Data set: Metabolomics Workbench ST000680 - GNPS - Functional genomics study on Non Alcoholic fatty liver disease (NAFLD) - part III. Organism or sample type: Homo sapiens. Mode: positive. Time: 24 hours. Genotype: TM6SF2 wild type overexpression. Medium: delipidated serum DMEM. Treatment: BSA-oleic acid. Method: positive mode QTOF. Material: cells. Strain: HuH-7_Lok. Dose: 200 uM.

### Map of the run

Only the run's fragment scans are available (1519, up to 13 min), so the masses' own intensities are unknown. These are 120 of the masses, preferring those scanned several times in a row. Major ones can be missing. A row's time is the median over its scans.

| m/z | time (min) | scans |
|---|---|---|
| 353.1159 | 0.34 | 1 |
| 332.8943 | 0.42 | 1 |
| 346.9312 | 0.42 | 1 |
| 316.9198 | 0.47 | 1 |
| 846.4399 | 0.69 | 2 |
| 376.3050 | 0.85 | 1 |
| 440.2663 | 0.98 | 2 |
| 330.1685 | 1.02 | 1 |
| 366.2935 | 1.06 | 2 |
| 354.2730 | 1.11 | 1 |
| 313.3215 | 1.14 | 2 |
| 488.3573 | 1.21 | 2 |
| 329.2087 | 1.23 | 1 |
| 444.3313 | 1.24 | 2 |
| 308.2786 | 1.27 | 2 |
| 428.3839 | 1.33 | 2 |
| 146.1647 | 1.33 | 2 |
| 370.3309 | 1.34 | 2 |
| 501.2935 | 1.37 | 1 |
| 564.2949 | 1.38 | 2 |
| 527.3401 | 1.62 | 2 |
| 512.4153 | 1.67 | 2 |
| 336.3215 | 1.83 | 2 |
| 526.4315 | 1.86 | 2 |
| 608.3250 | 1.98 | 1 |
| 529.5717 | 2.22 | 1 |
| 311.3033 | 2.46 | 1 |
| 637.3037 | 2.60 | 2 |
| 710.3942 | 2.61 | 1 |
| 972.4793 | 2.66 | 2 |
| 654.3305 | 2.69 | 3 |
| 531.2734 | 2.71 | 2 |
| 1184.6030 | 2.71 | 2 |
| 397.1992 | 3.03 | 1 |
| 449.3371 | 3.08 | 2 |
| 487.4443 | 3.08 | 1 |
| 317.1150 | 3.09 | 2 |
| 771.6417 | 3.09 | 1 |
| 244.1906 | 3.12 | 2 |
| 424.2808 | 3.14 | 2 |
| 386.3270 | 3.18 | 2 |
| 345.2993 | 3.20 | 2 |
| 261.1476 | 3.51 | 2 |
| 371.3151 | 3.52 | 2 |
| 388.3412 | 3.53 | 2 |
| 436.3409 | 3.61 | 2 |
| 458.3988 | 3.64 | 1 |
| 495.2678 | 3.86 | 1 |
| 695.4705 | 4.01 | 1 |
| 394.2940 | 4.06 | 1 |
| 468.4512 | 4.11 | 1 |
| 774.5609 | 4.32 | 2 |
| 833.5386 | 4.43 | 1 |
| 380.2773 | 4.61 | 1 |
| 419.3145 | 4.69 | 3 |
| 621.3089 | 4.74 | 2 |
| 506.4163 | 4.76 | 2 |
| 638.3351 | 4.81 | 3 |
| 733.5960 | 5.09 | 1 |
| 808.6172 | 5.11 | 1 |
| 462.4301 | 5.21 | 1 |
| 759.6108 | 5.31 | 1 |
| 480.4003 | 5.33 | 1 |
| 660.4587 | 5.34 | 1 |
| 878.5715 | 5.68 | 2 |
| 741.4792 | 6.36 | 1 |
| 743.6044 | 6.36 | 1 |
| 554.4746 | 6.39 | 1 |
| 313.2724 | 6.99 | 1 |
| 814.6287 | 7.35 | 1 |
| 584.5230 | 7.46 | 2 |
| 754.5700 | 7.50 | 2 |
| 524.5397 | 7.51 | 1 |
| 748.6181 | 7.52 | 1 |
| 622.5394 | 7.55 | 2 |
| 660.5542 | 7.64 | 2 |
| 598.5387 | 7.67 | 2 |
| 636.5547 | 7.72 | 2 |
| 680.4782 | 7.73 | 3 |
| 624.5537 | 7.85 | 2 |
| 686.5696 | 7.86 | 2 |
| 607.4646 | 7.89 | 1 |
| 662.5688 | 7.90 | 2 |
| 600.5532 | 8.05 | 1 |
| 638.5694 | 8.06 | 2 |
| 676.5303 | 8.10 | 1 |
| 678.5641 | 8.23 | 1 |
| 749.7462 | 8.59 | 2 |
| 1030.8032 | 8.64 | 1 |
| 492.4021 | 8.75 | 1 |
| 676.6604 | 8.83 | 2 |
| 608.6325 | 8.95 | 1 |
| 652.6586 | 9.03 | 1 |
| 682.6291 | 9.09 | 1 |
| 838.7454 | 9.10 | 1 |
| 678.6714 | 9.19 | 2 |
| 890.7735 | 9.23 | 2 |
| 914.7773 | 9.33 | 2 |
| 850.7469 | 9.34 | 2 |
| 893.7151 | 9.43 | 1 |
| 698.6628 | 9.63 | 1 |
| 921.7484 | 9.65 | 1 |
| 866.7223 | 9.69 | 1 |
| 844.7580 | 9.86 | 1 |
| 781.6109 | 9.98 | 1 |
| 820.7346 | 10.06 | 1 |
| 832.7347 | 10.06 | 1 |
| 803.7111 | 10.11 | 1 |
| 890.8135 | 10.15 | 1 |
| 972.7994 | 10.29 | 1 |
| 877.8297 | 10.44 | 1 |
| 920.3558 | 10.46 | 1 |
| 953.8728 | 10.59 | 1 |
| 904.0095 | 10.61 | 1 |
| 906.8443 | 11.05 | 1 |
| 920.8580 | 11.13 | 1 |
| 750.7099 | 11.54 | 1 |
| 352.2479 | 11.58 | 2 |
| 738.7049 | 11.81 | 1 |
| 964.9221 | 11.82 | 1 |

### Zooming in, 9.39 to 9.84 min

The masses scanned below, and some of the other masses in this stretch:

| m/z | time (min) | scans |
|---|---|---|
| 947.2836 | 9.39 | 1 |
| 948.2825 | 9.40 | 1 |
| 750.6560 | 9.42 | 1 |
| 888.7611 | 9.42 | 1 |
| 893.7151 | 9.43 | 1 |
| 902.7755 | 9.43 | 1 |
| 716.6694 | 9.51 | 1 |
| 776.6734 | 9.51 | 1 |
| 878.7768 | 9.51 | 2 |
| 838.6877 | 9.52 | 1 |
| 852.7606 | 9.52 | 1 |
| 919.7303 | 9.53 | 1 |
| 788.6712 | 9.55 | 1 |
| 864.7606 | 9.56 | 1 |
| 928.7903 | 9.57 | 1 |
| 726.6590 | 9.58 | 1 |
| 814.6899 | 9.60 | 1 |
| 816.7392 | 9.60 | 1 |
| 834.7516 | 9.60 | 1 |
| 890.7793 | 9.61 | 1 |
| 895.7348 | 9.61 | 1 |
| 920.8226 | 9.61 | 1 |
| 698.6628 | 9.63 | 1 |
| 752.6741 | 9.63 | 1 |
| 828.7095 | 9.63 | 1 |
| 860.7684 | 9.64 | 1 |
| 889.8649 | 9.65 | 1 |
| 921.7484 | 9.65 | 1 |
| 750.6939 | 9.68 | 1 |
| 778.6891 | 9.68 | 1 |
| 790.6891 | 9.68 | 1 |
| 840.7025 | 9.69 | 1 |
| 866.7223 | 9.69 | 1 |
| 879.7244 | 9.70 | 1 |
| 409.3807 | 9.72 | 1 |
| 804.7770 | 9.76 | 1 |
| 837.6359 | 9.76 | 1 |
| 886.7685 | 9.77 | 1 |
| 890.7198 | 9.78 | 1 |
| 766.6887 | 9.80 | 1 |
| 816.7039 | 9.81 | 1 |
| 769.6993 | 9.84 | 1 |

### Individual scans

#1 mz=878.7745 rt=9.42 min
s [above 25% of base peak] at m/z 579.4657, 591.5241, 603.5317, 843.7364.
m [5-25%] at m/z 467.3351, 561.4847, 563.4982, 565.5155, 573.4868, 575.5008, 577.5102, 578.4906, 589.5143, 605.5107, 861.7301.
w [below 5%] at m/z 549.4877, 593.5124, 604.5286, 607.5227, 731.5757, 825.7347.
Ion formula probably C54H104NO7+. Confidence 0.52.
Fragment ions:
467.3351 = C27H47O6+
561.4847 = C36H65O4+
565.5155 = C36H69O4+
575.5008 = C37H67O4+
577.5102 = C36H67NO4+•
578.4906 = C36H66O5+•
579.4657 = C35H63O6+
591.5241 = C37H69NO4+•
603.5317 = C39H71O4+
605.5107 = C38H69O5+

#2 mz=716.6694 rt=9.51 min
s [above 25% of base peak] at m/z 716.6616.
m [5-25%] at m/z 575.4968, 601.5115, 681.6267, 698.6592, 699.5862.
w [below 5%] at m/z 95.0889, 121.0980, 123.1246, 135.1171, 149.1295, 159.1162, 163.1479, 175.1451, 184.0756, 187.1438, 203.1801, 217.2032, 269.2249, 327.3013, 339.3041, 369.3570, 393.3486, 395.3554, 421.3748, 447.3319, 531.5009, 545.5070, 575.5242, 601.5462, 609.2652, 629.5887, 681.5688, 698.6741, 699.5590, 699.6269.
Mass differences fit H2O to 698.6592. Low-mass fragments fit 163.1479 C12H19+, 159.1162 C12H15+, 135.1171 C10H15+.

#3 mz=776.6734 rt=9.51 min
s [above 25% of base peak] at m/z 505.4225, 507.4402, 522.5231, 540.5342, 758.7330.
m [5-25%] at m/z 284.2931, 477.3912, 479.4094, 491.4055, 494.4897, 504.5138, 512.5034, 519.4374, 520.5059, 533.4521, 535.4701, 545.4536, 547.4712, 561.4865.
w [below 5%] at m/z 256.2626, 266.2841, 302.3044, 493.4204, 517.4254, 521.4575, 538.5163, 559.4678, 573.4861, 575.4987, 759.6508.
Ion formula C48H90NO6+; adduct and structure open. Confidence 0.97. Likely class: Glycerolipids.
Fragment ions:
266.2841 = C18H36N+
284.2931 = C18H38NO+
477.3912 = C30H53O4+
479.4094 = C30H55O4+
504.5138 = C34H66NO+
505.4225 = C32H57O4+
507.4402 = C32H59O4+
512.5034 = C32H66NO3+
519.4374 = C33H59O4+
520.5059 = C34H66NO2+
522.5231 = C34H68NO2+
535.4701 = C34H63O4+
538.5163 = C34H68NO3+
540.5342 = C34H70NO3+
545.4536 = C35H61O4+
547.4712 = C35H63O4+
561.4865 = C36H65O4+
573.4861 = C37H65O4+

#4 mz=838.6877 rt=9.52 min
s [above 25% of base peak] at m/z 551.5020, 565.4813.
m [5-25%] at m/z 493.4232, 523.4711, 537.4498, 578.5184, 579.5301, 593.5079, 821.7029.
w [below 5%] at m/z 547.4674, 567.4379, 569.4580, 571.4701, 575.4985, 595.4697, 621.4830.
triacylglycerol; TG 50:7; C53H88O6; [M+NH4]+.
Fragment ions:
493.4232 = C31H57O4+
523.4711 = C33H63O4+
537.4498 = C33H61O5+
551.5020 = C35H67O4+
565.4813 = C35H65O5+
569.4580 = C37H61O4+
595.4697 = C39H63O4+

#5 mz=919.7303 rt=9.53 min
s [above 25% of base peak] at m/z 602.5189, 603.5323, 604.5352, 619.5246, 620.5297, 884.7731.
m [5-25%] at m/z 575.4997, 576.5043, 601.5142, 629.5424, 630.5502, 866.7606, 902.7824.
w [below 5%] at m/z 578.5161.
Ion formula C57H100NaO7+; adduct and structure open. This ion alone may not settle the call.

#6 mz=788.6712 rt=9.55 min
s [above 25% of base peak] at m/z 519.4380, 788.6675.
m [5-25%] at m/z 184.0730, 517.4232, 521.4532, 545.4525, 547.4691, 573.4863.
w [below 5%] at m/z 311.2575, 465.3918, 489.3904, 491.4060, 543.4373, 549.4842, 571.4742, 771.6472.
Level 3: TG 46:4 | C49H86O6 | [M+NH4]+.
Fragment ions:
465.3918 = C29H53O4+
517.4232 = C33H57O4+
519.4380 = C33H59O4+
521.4532 = C33H61O4+
543.4373 = C35H59O4+
547.4691 = C35H63O4+
549.4842 = C35H65O4+
571.4742 = C37H63O4+
573.4863 = C37H65O4+
771.6472 = C49H87O6+ (NH3 lost)
788.6675 = C49H90NO6+ (precursor)

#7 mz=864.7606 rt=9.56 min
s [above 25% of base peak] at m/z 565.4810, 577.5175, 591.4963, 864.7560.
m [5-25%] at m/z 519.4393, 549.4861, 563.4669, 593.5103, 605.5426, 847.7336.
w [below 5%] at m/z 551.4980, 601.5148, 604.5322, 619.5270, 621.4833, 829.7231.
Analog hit: TG 51:2 | [M+NH4]+ | delta +1.9793 | +O -CH2. Formula C53H98O7, [M+NH4]+. The link is tentative.
Fragment ions:
549.4861 = C35H65O4+
563.4669 = C35H63O5+
565.4810 = C35H65O5+
577.5175 = C37H69O4+
591.4963 = C37H67O5+
593.5103 = C37H69O5+
604.5322 = C38H70NO4+
619.5270 = C39H71O5+
847.7336 = C53H99O7+ (NH3 lost)
864.7560 = C53H102NO7+ (precursor)

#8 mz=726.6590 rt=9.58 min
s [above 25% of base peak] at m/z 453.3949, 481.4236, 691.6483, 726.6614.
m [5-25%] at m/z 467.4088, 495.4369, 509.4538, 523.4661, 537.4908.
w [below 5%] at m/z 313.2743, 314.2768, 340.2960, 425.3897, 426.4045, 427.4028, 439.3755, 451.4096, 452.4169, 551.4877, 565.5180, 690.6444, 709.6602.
Ion formula C44H88NO6+; adduct and structure open. Confidence 1.00.
Fragment ions:
313.2743 = C19H37O3+
439.3755 = C27H51O4+
453.3949 = C28H53O4+
467.4088 = C29H55O4+
481.4236 = C30H57O4+
509.4538 = C32H61O4+
537.4908 = C34H65O4+ (C10H23NO2 lost)
565.5180 = C36H69O4+ (C8H19NO2 lost)
726.6614 = C44H88NO6+ (precursor)

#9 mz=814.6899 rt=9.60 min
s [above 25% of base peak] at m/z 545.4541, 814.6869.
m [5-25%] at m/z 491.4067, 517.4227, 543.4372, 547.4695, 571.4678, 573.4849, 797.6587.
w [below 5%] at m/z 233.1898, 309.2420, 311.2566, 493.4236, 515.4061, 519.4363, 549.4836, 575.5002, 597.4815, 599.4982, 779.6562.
Lipid: TG 48:5 (C51H88O6, [M+NH4]+).
Fragment ions:
311.2566 = C19H35O3+
491.4067 = C31H55O4+
493.4236 = C31H57O4+
515.4061 = C33H55O4+
517.4227 = C33H57O4+
543.4372 = C35H59O4+
545.4541 = C35H61O4+
547.4695 = C35H63O4+
573.4849 = C37H65O4+
575.5002 = C37H67O4+
814.6869 = C51H92NO6+ (precursor)

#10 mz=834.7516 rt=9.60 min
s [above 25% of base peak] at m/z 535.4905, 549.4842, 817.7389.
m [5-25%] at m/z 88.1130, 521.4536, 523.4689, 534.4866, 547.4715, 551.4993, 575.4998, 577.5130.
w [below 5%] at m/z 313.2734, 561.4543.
Ion formula probably C52H100NO6+. This ion alone may not settle the call. Confidence 0.80.
Fragment ions:
88.1130 = C5H14N+
313.2734 = C19H37O3+
521.4536 = C33H61O4+
523.4689 = C33H63O4+
534.4866 = C34H64NO3+
547.4715 = C35H63O4+
549.4842 = C35H65O4+
575.4998 = C37H67O4+

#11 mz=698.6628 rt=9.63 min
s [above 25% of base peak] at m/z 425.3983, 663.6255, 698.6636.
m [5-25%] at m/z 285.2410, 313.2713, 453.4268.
Level 3: DG 40:0 | C43H84O5 | [M+NH4]+. Sum composition; the individual chains are not resolved.
Fragment ions:
285.2410 = C17H33O3+
425.3983 = C27H53O3+
663.6255 = C43H83O4+ (H2O + NH3 lost)
698.6636 = C43H88NO5+ (precursor)

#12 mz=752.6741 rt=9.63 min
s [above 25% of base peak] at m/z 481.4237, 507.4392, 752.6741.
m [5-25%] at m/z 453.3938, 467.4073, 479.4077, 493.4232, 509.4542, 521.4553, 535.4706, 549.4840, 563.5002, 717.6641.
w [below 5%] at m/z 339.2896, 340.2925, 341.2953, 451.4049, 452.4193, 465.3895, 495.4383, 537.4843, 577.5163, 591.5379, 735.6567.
Ion formula C46H90NO6+; adduct and structure open. Confidence 1.00. Likely class: Glycerolipids.
Fragment ions:
339.2896 = C21H39O3+
453.3938 = C28H53O4+
467.4073 = C29H55O4+
479.4077 = C30H55O4+
481.4237 = C30H57O4+
493.4232 = C31H57O4+
495.4383 = C31H59O4+
507.4392 = C32H59O4+
509.4542 = C32H61O4+
521.4553 = C33H61O4+
535.4706 = C34H63O4+
537.4843 = C34H65O4+
563.5002 = C36H67O4+ (C10H23NO2 lost)
577.5163 = C37H69O4+ (C9H21NO2 lost)
717.6641 = C46H87NO4+•
752.6741 = C46H90NO6+ (precursor)

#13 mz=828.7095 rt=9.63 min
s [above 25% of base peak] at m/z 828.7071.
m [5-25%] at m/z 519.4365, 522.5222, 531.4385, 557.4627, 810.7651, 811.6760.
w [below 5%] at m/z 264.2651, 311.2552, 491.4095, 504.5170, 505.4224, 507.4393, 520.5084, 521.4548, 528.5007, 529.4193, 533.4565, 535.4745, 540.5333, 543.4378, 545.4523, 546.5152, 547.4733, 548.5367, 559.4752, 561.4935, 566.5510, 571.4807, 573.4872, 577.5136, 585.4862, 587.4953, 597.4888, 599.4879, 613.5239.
Ion formula C52H94NO6+; adduct and structure open. Confidence 0.98.
Fragment ions:
491.4095 = C31H55O4+
504.5170 = C34H66NO+
505.4224 = C32H57O4+
507.4393 = C32H59O4+
520.5084 = C34H66NO2+
521.4548 = C33H61O4+
522.5222 = C34H68NO2+
528.5007 = C32H66NO4+
531.4385 = C34H59O4+
533.4565 = C34H61O4+
540.5333 = C34H70NO3+
543.4378 = C35H59O4+
546.5152 = C40H66+•
547.4733 = C35H63O4+
548.5367 = C36H70NO2+
559.4752 = C36H63O4+
566.5510 = C36H72NO3+
573.4872 = C37H65O4+
585.4862 = C38H65O4+
597.4888 = C39H65O4+
811.6760 = C52H91O6+ (NH3 lost)
828.7071 = C52H94NO6+ (precursor)

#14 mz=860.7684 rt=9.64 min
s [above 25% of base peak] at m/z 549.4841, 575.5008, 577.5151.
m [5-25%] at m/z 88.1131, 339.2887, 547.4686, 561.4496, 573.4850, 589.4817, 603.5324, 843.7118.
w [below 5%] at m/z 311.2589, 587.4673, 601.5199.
Ion formula C54H102NO6+; adduct and structure open. Confidence 0.95. Likely class: Glycerolipids.
Fragment ions:
339.2887 = C21H39O3+
547.4686 = C35H63O4+
549.4841 = C35H65O4+
561.4496 = C35H61O5+
573.4850 = C37H65O4+
575.5008 = C37H67O4+
589.4817 = C37H65O5+
603.5324 = C39H71O4+

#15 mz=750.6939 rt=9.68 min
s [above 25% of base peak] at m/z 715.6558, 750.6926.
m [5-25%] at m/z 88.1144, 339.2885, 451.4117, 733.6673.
[M+NH4]+ of DG 18:1_26:1, C47H88O5 (rule-based lipid annotation).
Fragment ions:
339.2885 = C21H39O3+
451.4117 = C29H55O3+
715.6558 = C47H87O4+ (H2O + NH3 lost)
733.6673 = C47H89O5+ (NH3 lost)
750.6926 = C47H92NO5+ (precursor)

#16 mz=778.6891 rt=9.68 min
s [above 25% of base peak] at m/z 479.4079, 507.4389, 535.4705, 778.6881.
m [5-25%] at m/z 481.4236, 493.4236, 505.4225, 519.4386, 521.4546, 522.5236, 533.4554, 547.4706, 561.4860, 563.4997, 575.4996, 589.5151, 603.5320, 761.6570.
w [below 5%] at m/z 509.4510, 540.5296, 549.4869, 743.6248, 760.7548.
Lipid: TG 45:2 (C48H88O6, [M+NH4]+). Only the total of carbons and double bonds is known.
Fragment ions:
479.4079 = C30H55O4+
481.4236 = C30H57O4+
493.4236 = C31H57O4+
505.4225 = C32H57O4+
507.4389 = C32H59O4+
519.4386 = C33H59O4+
521.4546 = C33H61O4+
522.5236 = C34H68NO2+
533.4554 = C34H61O4+
535.4705 = C34H63O4+
547.4706 = C35H63O4+
549.4869 = C35H65O4+
561.4860 = C36H65O4+
563.4997 = C36H67O4+
575.4996 = C37H67O4+
603.5320 = C39H71O4+ (C9H21NO2 lost)
778.6881 = C48H92NO6+ (precursor)

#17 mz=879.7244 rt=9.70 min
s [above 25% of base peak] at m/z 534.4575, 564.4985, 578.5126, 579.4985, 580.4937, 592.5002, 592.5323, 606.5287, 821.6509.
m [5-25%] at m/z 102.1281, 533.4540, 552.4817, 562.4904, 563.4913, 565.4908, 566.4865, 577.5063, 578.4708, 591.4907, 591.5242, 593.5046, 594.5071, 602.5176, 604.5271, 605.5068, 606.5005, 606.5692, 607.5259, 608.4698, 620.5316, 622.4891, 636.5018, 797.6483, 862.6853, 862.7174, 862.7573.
Ion formula probably C56H96NO6+. What was isolated is the M+1 isotope of that ion. Confidence 0.52.

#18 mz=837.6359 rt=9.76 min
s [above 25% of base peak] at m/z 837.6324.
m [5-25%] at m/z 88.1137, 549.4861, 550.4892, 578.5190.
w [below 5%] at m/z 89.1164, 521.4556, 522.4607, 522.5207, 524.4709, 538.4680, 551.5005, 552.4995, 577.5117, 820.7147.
Ion formula probably C51H90KO6+.
Fragment ions:
549.4861 = C35H65O4+
550.4892 = C37H67K+•
551.5005 = C35H67O4+
577.5117 = C39H70K+
578.5190 = C39H71K+•
837.6324 = C51H90KO6+ (precursor)

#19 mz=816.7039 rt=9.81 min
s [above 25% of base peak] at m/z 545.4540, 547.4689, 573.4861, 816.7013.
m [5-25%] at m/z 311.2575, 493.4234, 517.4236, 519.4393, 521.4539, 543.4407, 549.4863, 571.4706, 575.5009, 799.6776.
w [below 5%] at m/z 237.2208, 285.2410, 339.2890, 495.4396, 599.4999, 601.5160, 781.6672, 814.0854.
Lipid: TG 48:4 (C51H90O6, [M+NH4]+).
Fragment ions:
311.2575 = C19H35O3+
339.2890 = C21H39O3+
493.4234 = C31H57O4+
517.4236 = C33H57O4+
519.4393 = C33H59O4+
521.4539 = C33H61O4+
543.4407 = C35H59O4+
545.4540 = C35H61O4+
547.4689 = C35H63O4+
549.4863 = C35H65O4+
571.4706 = C37H63O4+
573.4861 = C37H65O4+
575.5009 = C37H67O4+
599.4999 = C39H67O4+
799.6776 = C51H91O6+ (NH3 lost)
816.7013 = C51H94NO6+ (precursor)

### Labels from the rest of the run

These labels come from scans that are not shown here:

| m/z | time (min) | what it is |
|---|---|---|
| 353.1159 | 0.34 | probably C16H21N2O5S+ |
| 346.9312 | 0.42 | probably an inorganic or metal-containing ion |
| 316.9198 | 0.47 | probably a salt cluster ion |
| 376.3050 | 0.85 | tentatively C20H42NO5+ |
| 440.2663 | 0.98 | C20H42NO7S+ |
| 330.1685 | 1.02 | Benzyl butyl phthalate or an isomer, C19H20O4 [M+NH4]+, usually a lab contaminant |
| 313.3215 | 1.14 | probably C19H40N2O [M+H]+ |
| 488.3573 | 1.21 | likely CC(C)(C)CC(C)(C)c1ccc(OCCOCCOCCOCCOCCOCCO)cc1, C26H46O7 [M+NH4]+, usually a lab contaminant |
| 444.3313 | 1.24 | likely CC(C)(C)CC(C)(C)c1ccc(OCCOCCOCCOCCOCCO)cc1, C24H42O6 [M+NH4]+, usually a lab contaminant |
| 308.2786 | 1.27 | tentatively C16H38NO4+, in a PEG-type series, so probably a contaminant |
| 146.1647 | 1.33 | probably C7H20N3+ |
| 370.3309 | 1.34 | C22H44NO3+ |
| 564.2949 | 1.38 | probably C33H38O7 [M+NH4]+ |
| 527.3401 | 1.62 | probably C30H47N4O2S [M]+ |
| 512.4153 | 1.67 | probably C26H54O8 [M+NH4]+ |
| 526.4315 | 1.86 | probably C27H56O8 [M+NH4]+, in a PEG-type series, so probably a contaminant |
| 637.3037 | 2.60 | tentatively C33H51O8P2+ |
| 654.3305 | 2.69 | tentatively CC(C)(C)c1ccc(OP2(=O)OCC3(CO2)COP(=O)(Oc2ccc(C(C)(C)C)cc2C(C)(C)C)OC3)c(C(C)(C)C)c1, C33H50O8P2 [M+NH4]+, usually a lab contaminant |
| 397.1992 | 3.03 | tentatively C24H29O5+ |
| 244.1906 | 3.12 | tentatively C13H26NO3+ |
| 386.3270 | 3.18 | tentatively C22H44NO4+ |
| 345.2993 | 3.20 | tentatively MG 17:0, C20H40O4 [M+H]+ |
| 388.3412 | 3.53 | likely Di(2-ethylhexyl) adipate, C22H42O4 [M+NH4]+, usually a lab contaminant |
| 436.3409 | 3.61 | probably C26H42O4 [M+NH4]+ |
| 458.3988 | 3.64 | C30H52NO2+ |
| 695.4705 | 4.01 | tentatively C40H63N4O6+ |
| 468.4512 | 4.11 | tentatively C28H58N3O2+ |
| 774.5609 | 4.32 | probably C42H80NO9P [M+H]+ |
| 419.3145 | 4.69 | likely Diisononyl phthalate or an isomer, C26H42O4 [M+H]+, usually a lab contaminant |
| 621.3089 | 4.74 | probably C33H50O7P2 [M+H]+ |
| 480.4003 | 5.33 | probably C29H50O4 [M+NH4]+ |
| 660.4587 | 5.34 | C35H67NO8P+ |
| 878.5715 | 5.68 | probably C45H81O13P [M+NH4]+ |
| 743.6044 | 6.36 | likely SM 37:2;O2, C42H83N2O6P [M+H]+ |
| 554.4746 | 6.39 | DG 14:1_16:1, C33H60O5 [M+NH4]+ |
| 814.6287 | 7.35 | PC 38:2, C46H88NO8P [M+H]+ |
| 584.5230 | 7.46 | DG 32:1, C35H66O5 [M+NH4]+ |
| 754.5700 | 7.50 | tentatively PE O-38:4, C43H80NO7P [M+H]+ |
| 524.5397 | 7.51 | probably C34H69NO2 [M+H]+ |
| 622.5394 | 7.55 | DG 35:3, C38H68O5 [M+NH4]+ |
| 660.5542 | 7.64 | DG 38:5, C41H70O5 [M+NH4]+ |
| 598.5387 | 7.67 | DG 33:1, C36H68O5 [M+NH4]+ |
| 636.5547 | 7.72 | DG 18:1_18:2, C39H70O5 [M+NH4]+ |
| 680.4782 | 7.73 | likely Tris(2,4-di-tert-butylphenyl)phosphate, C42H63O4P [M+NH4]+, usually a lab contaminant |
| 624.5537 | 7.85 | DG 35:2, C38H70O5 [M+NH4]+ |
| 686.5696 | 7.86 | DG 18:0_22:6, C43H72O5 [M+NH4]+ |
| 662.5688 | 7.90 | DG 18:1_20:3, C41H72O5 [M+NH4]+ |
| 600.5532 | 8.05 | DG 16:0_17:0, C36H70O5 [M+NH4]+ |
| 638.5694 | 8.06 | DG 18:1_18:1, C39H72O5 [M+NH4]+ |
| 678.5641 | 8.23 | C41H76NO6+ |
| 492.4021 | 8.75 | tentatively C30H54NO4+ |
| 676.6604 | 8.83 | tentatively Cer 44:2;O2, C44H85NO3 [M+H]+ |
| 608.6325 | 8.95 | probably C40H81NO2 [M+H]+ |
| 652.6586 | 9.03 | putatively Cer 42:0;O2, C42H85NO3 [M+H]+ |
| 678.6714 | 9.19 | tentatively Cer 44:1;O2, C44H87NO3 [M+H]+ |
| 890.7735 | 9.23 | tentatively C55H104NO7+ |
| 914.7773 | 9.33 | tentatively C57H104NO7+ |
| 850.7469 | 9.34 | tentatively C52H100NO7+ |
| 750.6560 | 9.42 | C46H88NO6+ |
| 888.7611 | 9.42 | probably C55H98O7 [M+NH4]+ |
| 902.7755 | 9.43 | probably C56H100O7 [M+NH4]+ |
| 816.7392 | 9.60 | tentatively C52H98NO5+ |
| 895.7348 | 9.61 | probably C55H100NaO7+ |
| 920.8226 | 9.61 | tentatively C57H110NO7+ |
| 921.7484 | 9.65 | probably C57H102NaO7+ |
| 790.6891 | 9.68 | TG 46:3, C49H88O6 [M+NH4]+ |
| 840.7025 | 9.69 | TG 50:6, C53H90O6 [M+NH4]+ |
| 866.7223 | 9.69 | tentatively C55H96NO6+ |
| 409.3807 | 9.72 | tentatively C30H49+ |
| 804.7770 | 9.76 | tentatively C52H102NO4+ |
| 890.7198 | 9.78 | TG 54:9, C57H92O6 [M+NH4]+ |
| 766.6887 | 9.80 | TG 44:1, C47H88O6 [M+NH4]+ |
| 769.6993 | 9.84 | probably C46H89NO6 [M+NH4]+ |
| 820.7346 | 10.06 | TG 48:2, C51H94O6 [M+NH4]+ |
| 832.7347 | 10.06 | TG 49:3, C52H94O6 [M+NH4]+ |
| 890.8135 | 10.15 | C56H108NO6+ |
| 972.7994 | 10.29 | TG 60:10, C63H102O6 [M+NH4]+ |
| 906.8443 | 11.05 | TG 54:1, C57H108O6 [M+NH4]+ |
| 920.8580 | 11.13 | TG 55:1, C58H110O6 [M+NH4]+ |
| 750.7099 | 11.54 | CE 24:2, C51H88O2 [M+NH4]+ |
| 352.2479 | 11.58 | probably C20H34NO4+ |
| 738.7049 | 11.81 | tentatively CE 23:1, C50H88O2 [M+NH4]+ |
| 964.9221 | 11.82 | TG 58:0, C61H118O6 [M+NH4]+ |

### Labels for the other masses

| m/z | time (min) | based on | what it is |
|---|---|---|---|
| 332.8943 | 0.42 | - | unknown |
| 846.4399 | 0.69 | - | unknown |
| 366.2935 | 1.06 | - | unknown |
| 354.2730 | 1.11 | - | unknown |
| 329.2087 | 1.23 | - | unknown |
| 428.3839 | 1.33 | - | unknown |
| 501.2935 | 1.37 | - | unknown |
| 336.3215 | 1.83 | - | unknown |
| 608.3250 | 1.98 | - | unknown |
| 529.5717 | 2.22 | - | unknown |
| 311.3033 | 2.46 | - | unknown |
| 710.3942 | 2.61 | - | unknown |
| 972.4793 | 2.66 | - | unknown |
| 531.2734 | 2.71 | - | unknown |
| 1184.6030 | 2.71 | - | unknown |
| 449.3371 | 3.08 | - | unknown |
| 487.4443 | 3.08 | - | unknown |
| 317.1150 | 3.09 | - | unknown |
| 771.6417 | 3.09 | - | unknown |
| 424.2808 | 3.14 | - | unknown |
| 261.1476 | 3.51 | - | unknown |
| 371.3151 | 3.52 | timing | probably [M+H]+ of the molecule that gives 388.3412 (likely Di(2-ethylhexyl) adipate), usually a lab contaminant |
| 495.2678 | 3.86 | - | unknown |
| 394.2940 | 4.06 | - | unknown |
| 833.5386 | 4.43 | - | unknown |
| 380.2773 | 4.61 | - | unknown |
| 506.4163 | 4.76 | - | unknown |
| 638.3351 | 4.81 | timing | probably [M+NH4]+ of the molecule that gives 621.3089 (C33H50O7P2) |
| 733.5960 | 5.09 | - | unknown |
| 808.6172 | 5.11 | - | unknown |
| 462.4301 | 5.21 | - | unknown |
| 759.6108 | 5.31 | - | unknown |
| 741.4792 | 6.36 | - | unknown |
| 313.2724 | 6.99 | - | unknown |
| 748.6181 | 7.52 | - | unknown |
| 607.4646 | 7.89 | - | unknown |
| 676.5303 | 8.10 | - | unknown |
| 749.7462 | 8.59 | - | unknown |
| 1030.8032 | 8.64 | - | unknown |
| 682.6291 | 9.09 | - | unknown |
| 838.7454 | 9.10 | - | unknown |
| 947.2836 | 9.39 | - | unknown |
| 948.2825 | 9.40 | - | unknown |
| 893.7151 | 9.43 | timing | probably [M+Na]+ of the molecule that gives 888.7611 (C55H98O7) |
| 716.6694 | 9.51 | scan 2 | unknown |
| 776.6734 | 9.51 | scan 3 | C48H90NO6+ |
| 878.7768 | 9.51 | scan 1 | tentatively C54H104NO7+ |
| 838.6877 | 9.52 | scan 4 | TG 50:7, C53H88O6 [M+NH4]+ |
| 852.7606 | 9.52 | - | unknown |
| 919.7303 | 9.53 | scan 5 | probably C57H100NaO7+ |
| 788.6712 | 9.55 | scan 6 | TG 46:4, C49H86O6 [M+NH4]+ |
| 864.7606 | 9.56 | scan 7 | probably C53H98O7 [M+NH4]+ |
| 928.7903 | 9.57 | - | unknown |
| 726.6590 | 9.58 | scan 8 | C44H88NO6+ |
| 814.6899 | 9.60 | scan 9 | TG 48:5, C51H88O6 [M+NH4]+ |
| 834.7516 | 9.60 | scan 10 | tentatively C52H100NO6+ |
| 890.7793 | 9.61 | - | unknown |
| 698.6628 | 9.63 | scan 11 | DG 40:0, C43H84O5 [M+NH4]+ |
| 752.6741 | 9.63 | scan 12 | C46H90NO6+ |
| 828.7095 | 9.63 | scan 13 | C52H94NO6+ |
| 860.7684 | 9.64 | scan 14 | C54H102NO6+ |
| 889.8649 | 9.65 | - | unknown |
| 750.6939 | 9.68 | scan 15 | DG 18:1_26:1, C47H88O5 [M+NH4]+ |
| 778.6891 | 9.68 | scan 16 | TG 45:2, C48H88O6 [M+NH4]+ |
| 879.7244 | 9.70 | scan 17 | perhaps an isotope peak of C56H96NO6+ |
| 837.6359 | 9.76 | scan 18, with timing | probably [M+K]+ of the molecule that gives 816.7039 (TG 48:4) |
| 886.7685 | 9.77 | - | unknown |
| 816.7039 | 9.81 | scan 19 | TG 48:4, C51H90O6 [M+NH4]+ |
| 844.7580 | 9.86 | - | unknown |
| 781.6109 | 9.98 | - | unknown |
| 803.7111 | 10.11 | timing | probably [M+H]+ of the molecule that gives 820.7346 (TG 48:2) |
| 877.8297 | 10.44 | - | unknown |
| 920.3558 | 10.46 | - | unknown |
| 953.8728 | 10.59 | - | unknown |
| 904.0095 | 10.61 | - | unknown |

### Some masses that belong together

- At 3.53 min, 2 masses probably come from one molecule, likely Di(2-ethylhexyl) adipate (C22H42O4), usually a lab contaminant: 388.3412 [M+NH4]+ and 371.3151 [M+H]+.
- At 4.74 min, 2 masses probably come from one molecule, C33H50O7P2: 621.3089 [M+H]+ and 638.3351 [M+NH4]+.
- At 9.42 min, 2 masses probably come from one molecule, C55H98O7: 888.7611 [M+NH4]+ and 893.7151 [M+Na]+.
- At 9.81 min, 2 masses probably come from one molecule, TG 48:4 (C51H90O6): 816.7039 [M+NH4]+ and 837.6359 [M+K]+.
- At 10.06 min, 2 masses probably come from one molecule, TG 48:2 (C51H94O6): 820.7346 [M+NH4]+ and 803.7111 [M+H]+.